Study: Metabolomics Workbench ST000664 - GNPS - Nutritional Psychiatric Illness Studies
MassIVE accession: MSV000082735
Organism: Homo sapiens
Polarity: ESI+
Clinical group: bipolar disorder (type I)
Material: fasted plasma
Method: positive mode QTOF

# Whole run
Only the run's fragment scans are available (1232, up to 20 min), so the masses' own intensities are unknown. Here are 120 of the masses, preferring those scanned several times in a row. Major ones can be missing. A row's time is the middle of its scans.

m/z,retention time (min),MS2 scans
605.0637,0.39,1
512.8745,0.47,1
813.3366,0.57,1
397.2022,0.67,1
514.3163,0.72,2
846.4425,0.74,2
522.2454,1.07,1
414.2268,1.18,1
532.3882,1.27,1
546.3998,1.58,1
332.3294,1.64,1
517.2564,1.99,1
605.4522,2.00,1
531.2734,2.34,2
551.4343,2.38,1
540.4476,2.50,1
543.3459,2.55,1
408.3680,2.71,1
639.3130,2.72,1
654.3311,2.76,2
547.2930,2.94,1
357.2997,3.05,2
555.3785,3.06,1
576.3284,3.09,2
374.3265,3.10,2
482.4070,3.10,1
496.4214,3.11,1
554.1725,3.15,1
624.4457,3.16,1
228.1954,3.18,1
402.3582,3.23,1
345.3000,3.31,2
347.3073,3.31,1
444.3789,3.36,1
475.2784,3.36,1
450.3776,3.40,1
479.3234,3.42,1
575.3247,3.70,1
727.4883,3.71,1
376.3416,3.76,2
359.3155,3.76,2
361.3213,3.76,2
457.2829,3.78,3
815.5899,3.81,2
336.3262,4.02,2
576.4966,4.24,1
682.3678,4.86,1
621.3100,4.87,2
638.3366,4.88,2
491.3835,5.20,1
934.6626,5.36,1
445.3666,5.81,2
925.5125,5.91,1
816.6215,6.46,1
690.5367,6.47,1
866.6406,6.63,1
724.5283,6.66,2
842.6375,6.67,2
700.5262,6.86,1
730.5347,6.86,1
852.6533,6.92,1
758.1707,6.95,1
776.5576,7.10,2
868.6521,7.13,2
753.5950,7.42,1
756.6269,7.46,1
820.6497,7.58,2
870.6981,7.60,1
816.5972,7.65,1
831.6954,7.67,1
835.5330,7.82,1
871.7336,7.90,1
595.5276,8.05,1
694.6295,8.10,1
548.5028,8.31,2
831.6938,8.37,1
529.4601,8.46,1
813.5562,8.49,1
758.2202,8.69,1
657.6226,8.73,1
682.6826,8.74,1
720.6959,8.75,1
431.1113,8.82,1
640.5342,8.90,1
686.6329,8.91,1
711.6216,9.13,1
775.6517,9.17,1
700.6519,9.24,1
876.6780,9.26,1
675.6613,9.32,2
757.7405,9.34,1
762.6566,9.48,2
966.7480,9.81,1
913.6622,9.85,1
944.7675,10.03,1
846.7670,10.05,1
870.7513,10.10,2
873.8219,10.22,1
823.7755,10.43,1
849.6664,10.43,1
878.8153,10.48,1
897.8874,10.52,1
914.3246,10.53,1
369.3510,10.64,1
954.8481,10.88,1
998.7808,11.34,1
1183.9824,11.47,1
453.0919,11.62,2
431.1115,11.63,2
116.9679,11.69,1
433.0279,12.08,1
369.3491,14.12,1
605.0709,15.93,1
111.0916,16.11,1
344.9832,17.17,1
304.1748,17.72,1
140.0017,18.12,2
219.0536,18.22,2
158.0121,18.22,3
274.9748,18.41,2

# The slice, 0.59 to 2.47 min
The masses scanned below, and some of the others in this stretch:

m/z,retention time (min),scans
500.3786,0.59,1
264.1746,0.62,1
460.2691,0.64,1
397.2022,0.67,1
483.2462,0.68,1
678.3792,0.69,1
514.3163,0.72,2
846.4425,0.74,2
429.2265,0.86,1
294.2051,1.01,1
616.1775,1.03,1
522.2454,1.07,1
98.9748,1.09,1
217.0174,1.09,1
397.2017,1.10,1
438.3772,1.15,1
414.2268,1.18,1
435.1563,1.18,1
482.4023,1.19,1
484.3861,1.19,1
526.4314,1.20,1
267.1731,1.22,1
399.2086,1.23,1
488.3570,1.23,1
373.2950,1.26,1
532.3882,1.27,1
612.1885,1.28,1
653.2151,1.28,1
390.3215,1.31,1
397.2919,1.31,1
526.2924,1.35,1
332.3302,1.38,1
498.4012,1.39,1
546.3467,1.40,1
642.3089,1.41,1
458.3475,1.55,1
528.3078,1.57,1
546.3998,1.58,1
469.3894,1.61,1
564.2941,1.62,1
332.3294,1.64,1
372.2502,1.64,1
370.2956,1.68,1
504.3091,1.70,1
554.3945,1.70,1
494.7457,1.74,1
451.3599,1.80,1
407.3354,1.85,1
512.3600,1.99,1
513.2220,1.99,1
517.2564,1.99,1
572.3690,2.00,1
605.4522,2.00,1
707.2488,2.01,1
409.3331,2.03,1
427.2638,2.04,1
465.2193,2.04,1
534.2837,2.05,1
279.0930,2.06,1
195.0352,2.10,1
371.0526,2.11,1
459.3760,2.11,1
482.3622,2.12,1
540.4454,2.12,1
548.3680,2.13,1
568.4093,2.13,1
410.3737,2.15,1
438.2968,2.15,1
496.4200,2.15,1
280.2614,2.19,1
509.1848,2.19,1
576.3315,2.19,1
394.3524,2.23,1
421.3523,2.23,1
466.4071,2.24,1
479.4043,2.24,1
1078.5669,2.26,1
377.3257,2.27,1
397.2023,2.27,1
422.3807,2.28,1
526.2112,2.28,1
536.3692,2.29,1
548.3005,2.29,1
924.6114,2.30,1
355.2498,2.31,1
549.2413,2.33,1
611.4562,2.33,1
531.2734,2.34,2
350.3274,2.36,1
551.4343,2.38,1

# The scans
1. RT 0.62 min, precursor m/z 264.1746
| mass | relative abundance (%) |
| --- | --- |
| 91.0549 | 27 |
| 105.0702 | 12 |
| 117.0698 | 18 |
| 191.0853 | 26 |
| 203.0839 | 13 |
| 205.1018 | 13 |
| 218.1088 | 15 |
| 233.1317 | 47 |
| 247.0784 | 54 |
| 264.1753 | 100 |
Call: Ion formula C19H22N+; adduct and structure open. Confidence 1.00. Class: Dibenzocycloheptenes.
Annotated peaks: 91.0549 = C7H7+; 105.0702 = C8H9+; 117.0698 = C9H9+; 191.0853 = C15H11+ (C4H11N lost); 205.1018 = C16H13+ (C3H9N lost); 233.1317 = C18H17+ (CH5N lost); 264.1753 = C19H22N+ precursor

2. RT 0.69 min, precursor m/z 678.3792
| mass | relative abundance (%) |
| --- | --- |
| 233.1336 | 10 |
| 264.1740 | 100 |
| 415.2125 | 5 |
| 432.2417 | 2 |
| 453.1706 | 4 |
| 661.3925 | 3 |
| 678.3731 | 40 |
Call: Formula candidates: C43H52NO6+, score 0.10. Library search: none.

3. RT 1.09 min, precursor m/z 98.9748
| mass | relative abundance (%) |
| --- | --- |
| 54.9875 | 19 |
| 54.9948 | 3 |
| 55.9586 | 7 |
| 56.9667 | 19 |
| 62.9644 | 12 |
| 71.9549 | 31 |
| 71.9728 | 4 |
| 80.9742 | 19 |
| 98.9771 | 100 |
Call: Reads as inorganic or metal-containing ion. Confidence 0.80.

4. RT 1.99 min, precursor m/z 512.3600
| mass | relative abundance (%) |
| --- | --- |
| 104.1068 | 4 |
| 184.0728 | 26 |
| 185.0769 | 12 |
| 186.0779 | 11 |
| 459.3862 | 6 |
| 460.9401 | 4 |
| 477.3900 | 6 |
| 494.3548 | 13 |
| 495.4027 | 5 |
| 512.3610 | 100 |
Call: Precursor loses H2O to 494.3548. By mass alone: 104.1068 C5H14NO+. Often a marker: 104.1068 (choline); isomers are possible. No formula scored well. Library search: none.

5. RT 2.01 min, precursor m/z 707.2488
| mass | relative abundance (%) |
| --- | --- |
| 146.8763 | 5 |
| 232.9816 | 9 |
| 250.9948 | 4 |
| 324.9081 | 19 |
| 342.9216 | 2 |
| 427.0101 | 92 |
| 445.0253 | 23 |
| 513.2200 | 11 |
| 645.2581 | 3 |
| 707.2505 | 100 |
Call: Formula candidates: C25H49NaO19P+, score 0.10. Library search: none.

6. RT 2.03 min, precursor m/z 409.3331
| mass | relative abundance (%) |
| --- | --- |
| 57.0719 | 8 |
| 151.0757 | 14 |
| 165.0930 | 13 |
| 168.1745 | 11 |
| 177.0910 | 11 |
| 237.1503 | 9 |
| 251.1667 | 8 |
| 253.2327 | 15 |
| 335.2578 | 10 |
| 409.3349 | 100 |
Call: Best ion formula, uncertain: C25H45O4+. A better scan would help confirm this.

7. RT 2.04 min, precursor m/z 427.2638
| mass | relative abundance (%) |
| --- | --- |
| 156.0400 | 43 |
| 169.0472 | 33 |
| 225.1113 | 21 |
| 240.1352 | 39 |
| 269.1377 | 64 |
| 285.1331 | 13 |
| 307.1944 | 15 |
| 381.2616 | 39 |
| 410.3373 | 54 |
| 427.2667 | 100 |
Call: Precursor loses CH2O2 to 381.2616. No formula scored well. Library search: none.

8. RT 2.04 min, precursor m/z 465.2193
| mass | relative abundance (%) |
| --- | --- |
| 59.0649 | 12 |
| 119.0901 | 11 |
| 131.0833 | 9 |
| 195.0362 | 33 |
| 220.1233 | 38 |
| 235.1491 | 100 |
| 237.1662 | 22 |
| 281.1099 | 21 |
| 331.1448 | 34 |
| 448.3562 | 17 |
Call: Formula candidates: C27H33N2O3S+, score 0.20. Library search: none.

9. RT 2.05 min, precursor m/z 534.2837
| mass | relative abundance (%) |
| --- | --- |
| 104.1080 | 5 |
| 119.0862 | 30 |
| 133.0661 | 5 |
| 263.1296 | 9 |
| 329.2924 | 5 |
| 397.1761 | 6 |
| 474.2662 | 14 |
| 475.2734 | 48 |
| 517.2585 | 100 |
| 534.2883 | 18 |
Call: Precursor loses NH3 to 517.2585, C2H4O2 to 474.2662. By mass alone: 119.0862 C9H11+. No formula scored well. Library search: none.

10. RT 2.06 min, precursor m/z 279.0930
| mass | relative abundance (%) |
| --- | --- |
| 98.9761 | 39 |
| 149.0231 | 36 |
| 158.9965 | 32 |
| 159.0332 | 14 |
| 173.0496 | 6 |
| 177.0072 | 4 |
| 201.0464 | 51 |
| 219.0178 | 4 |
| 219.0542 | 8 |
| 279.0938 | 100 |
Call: Triphenylphosphine oxide, O=P(c1ccccc1)(c1ccccc1)c1ccccc1 or a close isomer (C18H15OP, [M+H]+).

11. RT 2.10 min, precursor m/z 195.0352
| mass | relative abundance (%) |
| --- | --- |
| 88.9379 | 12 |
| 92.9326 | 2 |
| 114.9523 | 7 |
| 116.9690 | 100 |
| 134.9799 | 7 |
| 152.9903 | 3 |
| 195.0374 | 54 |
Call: Reads as inorganic or metal-containing ion. Confidence 0.80.

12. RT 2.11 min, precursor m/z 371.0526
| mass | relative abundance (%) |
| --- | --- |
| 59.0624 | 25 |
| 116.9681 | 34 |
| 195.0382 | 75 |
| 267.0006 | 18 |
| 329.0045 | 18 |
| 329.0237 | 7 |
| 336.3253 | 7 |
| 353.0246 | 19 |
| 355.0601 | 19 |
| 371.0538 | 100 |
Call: Reads as metal adduct ion. A better scan would help confirm this. Confidence 0.75.

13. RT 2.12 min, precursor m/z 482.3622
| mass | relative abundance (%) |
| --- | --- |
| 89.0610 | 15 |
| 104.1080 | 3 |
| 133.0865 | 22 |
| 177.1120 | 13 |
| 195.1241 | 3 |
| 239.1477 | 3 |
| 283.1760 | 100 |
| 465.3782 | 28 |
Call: Best ion formula, uncertain: C24H53NO6P+.

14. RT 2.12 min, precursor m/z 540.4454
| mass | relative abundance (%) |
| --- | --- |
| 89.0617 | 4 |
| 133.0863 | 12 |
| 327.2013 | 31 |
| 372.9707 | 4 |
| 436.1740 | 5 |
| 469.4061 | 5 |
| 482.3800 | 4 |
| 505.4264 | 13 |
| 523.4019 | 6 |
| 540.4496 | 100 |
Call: C28H62NO8+; most likely C28H58O8 as [M+NH4]+. No structure assigned. A better scan would help confirm this. Confidence 0.77.
Ranked candidates for C28H58O8 [M+NH4]+: 19% CCCCCCCCCCCCCCOCCOCCOCCOCCOCCOCCOCCO; 4% CCCCCCCCCCCCC(C)OCCOCCOCCOCCOCCOCCOCCO (in silico); 77% none of these
Annotated peaks: 327.2013 = C14H31O8+; 540.4496 = C28H62NO8+ precursor

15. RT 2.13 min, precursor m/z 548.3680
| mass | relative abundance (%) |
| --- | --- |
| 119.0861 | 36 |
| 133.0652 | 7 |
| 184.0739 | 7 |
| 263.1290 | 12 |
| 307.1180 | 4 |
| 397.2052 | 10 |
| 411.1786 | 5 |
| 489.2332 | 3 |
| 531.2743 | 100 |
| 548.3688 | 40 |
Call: Ion formula C28H55NO7P+; adduct and structure open.

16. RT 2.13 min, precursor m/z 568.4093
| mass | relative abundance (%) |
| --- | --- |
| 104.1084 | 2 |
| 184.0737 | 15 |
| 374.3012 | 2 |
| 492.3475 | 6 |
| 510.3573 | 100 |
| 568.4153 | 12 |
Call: Formula candidates: C34H54N3O4+, score 0.13. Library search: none.

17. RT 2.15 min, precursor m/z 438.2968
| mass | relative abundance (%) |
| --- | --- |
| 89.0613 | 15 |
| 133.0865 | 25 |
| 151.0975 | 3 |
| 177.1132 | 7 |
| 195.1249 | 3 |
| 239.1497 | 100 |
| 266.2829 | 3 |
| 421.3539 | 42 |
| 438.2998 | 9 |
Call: Best ion formula, uncertain: C21H45NO6P+.

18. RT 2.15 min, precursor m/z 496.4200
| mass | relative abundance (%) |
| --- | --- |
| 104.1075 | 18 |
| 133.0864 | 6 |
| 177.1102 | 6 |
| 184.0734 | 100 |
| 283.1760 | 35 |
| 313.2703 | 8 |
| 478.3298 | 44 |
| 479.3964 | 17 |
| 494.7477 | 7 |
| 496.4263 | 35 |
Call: Precursor loses NH3 to 479.3964. By mass alone: 104.1075 C5H14NO+. Often a marker: 104.1075 (choline); isomers are possible. No formula scored well. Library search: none.

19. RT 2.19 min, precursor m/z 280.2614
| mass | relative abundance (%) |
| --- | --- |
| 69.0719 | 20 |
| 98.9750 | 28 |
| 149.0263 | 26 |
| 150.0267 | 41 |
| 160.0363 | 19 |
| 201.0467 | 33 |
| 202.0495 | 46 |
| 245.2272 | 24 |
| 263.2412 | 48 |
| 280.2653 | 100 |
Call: Best ion formula, uncertain: C18H34NO+. Much of the strong signal is not assigned to this ion.

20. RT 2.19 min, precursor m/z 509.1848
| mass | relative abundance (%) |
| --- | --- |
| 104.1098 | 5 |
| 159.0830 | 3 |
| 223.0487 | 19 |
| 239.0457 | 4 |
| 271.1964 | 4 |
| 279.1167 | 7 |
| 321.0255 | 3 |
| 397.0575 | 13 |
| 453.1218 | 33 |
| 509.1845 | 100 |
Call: Reads as metal adduct ion. Confidence 0.66.

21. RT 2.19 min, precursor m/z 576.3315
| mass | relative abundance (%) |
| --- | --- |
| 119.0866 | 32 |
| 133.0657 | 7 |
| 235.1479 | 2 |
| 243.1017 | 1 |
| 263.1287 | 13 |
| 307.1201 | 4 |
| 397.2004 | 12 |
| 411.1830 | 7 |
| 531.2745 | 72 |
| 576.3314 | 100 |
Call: Precursor loses C2H7N to 531.2745. By mass alone: 119.0866 C9H11+. Formula candidates: C35H46NO6+, score 0.19. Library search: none.

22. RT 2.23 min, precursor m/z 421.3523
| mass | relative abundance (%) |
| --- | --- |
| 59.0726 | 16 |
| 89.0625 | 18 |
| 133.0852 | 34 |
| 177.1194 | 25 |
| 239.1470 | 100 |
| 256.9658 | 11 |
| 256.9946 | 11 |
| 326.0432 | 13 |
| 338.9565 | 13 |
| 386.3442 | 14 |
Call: Ion formula C23H49O6+; adduct and structure open. A better scan would help confirm this.

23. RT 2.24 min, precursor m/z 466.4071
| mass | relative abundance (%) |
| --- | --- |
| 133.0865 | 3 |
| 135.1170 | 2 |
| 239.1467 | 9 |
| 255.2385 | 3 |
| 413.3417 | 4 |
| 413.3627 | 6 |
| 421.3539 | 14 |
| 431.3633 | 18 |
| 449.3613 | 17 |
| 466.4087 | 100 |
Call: Precursor loses C2H7N to 421.3539. By mass alone: 135.1170 C10H15+. No formula scored well. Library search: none.

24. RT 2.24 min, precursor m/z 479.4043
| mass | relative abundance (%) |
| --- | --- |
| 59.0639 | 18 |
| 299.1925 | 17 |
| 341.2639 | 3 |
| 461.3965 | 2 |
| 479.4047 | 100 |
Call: Best ion formula, uncertain: C25H55N2O6+. This ion alone may not settle the call.

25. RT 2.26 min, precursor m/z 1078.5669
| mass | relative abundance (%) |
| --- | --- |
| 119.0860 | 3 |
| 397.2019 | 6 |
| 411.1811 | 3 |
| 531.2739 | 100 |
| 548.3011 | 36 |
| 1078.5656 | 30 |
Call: Best ion formula, uncertain: C66H80NO12+. This ion alone may not settle the call. Much of the strong signal is not assigned to this ion.

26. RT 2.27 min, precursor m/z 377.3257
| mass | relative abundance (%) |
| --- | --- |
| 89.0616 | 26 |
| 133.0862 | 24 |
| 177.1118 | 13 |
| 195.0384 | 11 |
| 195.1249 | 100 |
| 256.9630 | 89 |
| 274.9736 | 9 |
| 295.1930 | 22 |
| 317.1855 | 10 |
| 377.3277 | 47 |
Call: Best ion formula, uncertain: C21H45O5+.

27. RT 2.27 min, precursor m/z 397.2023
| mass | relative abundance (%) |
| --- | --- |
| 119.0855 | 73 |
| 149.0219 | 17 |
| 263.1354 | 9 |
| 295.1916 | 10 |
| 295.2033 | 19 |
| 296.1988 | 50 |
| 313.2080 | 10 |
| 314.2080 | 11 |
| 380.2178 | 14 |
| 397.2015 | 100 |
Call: Best ion formula, uncertain: C24H29O5+. A better scan would help confirm this.

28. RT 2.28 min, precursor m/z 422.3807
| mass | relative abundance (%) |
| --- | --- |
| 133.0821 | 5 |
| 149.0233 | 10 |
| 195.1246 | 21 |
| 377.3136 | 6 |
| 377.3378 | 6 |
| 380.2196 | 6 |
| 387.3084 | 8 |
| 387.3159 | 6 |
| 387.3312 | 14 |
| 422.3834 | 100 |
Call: Best ion formula, uncertain: C23H52NO5+. A better scan would help confirm this.

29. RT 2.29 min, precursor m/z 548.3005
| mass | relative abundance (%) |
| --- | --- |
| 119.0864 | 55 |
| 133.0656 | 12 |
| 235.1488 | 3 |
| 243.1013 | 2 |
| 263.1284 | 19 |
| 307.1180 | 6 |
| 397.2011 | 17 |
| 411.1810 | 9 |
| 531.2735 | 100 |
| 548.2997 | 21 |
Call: C33H42NO6+; most likely C33H38O6 as [M+NH4]+. No structure assigned. Confidence 0.90.
Annotated peaks: 119.0864 = C9H11+; 133.0656 = C9H9O+; 263.1284 = C15H19O4+; 307.1180 = C16H19O6+; 397.2011 = C24H29O5+; 411.1810 = C24H27O6+; 531.2735 = C33H39O6+ (NH3 lost); 548.2997 = C33H42NO6+ precursor

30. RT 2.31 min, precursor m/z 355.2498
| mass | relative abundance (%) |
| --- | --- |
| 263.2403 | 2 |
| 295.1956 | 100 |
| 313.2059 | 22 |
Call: Precursor loses C3H6 to 313.2059. Formula candidates: C19H36N2O2P+, score 0.48. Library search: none.

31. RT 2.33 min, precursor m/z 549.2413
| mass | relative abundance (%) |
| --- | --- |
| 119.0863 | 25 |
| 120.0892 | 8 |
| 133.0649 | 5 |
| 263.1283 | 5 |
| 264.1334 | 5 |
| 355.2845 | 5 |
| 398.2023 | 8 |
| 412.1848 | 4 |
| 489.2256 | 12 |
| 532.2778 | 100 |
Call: Precursor loses C2H4O2 to 489.2256. By mass alone: 119.0863 C9H11+. No formula scored well. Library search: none.

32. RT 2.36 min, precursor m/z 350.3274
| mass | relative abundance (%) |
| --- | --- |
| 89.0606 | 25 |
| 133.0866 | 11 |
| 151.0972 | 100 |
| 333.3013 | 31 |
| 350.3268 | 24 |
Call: [M+NH4]+ of C19H40O4; a weak lead is 2-[2-(2-tridecoxyethoxy)ethoxy]ethanol, CCCCCCCCCCCCCOCCOCCOCCO or something close to it. Confidence 0.51.
Annotated peaks: 151.0972 = C6H15O4+; 333.3013 = C19H41O4+ (NH3 lost); 350.3268 = C19H44NO4+ precursor

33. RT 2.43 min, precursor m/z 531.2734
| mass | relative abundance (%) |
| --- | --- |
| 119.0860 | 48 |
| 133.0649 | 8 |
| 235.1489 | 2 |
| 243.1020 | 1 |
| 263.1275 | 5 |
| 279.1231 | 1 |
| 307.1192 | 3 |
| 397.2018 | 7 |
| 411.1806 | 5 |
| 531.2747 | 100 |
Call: Elutes with scan 29, and together they fit one molecule, C33H38O6, as [M+NH4]+ there and [M+H]+ here. From this scan alone: By mass alone: 119.0860 C9H11+. Formula candidates: C33H39O6+, score 0.38; C26H44O9P+, score 0.11. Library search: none.

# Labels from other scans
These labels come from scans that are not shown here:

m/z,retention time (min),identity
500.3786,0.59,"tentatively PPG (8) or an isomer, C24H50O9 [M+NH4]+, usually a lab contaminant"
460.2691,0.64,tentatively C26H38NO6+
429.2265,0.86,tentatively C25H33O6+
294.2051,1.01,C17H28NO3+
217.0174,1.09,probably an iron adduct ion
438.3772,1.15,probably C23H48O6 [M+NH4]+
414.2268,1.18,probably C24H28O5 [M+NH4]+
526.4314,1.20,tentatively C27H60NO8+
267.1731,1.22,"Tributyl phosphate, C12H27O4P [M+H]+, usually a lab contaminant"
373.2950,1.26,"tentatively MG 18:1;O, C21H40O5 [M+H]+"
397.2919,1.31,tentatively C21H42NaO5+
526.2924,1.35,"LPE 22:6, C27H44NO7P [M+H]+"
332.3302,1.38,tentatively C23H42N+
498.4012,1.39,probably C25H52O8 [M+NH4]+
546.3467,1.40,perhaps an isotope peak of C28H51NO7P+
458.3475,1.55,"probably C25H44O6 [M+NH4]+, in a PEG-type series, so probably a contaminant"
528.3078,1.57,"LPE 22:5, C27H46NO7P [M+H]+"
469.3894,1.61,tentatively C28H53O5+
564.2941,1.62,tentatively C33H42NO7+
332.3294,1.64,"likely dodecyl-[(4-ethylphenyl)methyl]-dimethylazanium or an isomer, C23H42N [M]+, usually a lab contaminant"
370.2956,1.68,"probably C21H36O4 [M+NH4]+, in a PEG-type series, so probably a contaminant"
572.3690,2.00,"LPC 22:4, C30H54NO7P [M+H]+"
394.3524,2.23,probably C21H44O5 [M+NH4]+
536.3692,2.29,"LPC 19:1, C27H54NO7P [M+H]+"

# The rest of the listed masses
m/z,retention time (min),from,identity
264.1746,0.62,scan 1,C19H22N+
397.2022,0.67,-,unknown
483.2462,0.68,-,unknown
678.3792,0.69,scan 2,unknown
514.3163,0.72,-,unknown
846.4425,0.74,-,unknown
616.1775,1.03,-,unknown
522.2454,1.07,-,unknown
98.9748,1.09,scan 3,probably an inorganic or metal-containing ion
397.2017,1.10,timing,probably [M+H]+ of the molecule that gives 414.2268 (C24H28O5)
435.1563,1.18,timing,probably [M+K]+ of the molecule that gives 414.2268 (C24H28O5)
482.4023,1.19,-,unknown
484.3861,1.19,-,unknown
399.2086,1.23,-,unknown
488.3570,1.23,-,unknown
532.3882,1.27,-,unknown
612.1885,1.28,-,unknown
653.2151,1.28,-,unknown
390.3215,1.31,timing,probably [M+NH4]+ of the molecule that gives 373.2950 (tentatively MG 18:1;O)
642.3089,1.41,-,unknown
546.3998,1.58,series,"probably an ethoxylated polymer, one of a series 44.026 Da apart in neutral mass"
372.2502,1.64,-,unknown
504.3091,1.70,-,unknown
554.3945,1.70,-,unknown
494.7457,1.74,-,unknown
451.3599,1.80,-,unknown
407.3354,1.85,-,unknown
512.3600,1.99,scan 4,unknown
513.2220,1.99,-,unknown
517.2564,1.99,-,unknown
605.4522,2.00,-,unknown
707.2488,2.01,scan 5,unknown
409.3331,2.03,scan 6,tentatively C25H45O4+
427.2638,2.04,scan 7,unknown
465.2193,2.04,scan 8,unknown
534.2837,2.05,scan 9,unknown
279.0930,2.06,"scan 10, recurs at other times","likely Triphenylphosphine oxide or an isomer, C18H15OP [M+H]+, usually a lab contaminant (perhaps background, or a peak's tail)"
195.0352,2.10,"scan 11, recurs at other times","probably an inorganic or metal-containing ion (perhaps background, or a peak's tail)"
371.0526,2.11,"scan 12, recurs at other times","probably a metal adduct ion (perhaps background, or a peak's tail)"
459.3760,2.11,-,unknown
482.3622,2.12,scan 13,tentatively C24H53NO6P+
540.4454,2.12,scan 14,"probably C28H58O8 [M+NH4]+, in a PEG-type series, so probably a contaminant"
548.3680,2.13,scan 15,probably C28H55NO7P+
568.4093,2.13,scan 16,unknown
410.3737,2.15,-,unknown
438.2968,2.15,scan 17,tentatively C21H45NO6P+
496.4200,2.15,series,"probably an ethoxylated polymer, one of a series 44.026 Da apart in neutral mass"
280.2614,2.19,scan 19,tentatively C18H34NO+ (the spectrum may be mixed)
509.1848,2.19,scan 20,probably a metal adduct ion
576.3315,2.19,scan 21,unknown
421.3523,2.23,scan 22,probably C23H49O6+
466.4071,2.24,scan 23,unknown
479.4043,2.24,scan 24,tentatively C25H55N2O6+
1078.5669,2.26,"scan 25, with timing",probably [2M+NH4]+ of the molecule that gives 548.3005 (C33H38O6)
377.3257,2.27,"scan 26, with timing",probably [M+H]+ of the molecule that gives 394.3524 (C21H44O5)
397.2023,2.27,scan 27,tentatively C24H29O5+
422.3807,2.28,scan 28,tentatively C23H52NO5+
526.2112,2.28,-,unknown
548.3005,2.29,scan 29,probably C33H38O6 [M+NH4]+
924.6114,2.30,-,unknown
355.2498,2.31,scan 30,unknown
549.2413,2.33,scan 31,unknown
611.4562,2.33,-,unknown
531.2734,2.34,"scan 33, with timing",probably [M+H]+ of the molecule that gives 548.3005 (C33H38O6)
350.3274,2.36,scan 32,"tentatively 2-[2-(2-tridecoxyethoxy)ethoxy]ethanol or an isomer, C19H40O4 [M+NH4]+, usually a lab contaminant"
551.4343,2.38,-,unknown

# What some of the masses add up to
- At 1.18 min, 3 masses probably come from one molecule, C24H28O5: 414.2268 [M+NH4]+, 397.2017 [M+H]+ and 435.1563 [M+K]+.
- At 1.26 min, 2 masses probably come from one molecule, tentatively MG 18:1;O (C21H40O5): 373.2950 [M+H]+ and 390.3215 [M+NH4]+.
- At 2.23 min, 2 masses probably come from one molecule, C21H44O5: 394.3524 [M+NH4]+ and 377.3257 [M+H]+.
- At 2.29 min, 3 masses probably come from one molecule, C33H38O6: 548.3005 [M+NH4]+, 531.2734 [M+H]+ and 1078.5669 [2M+NH4]+.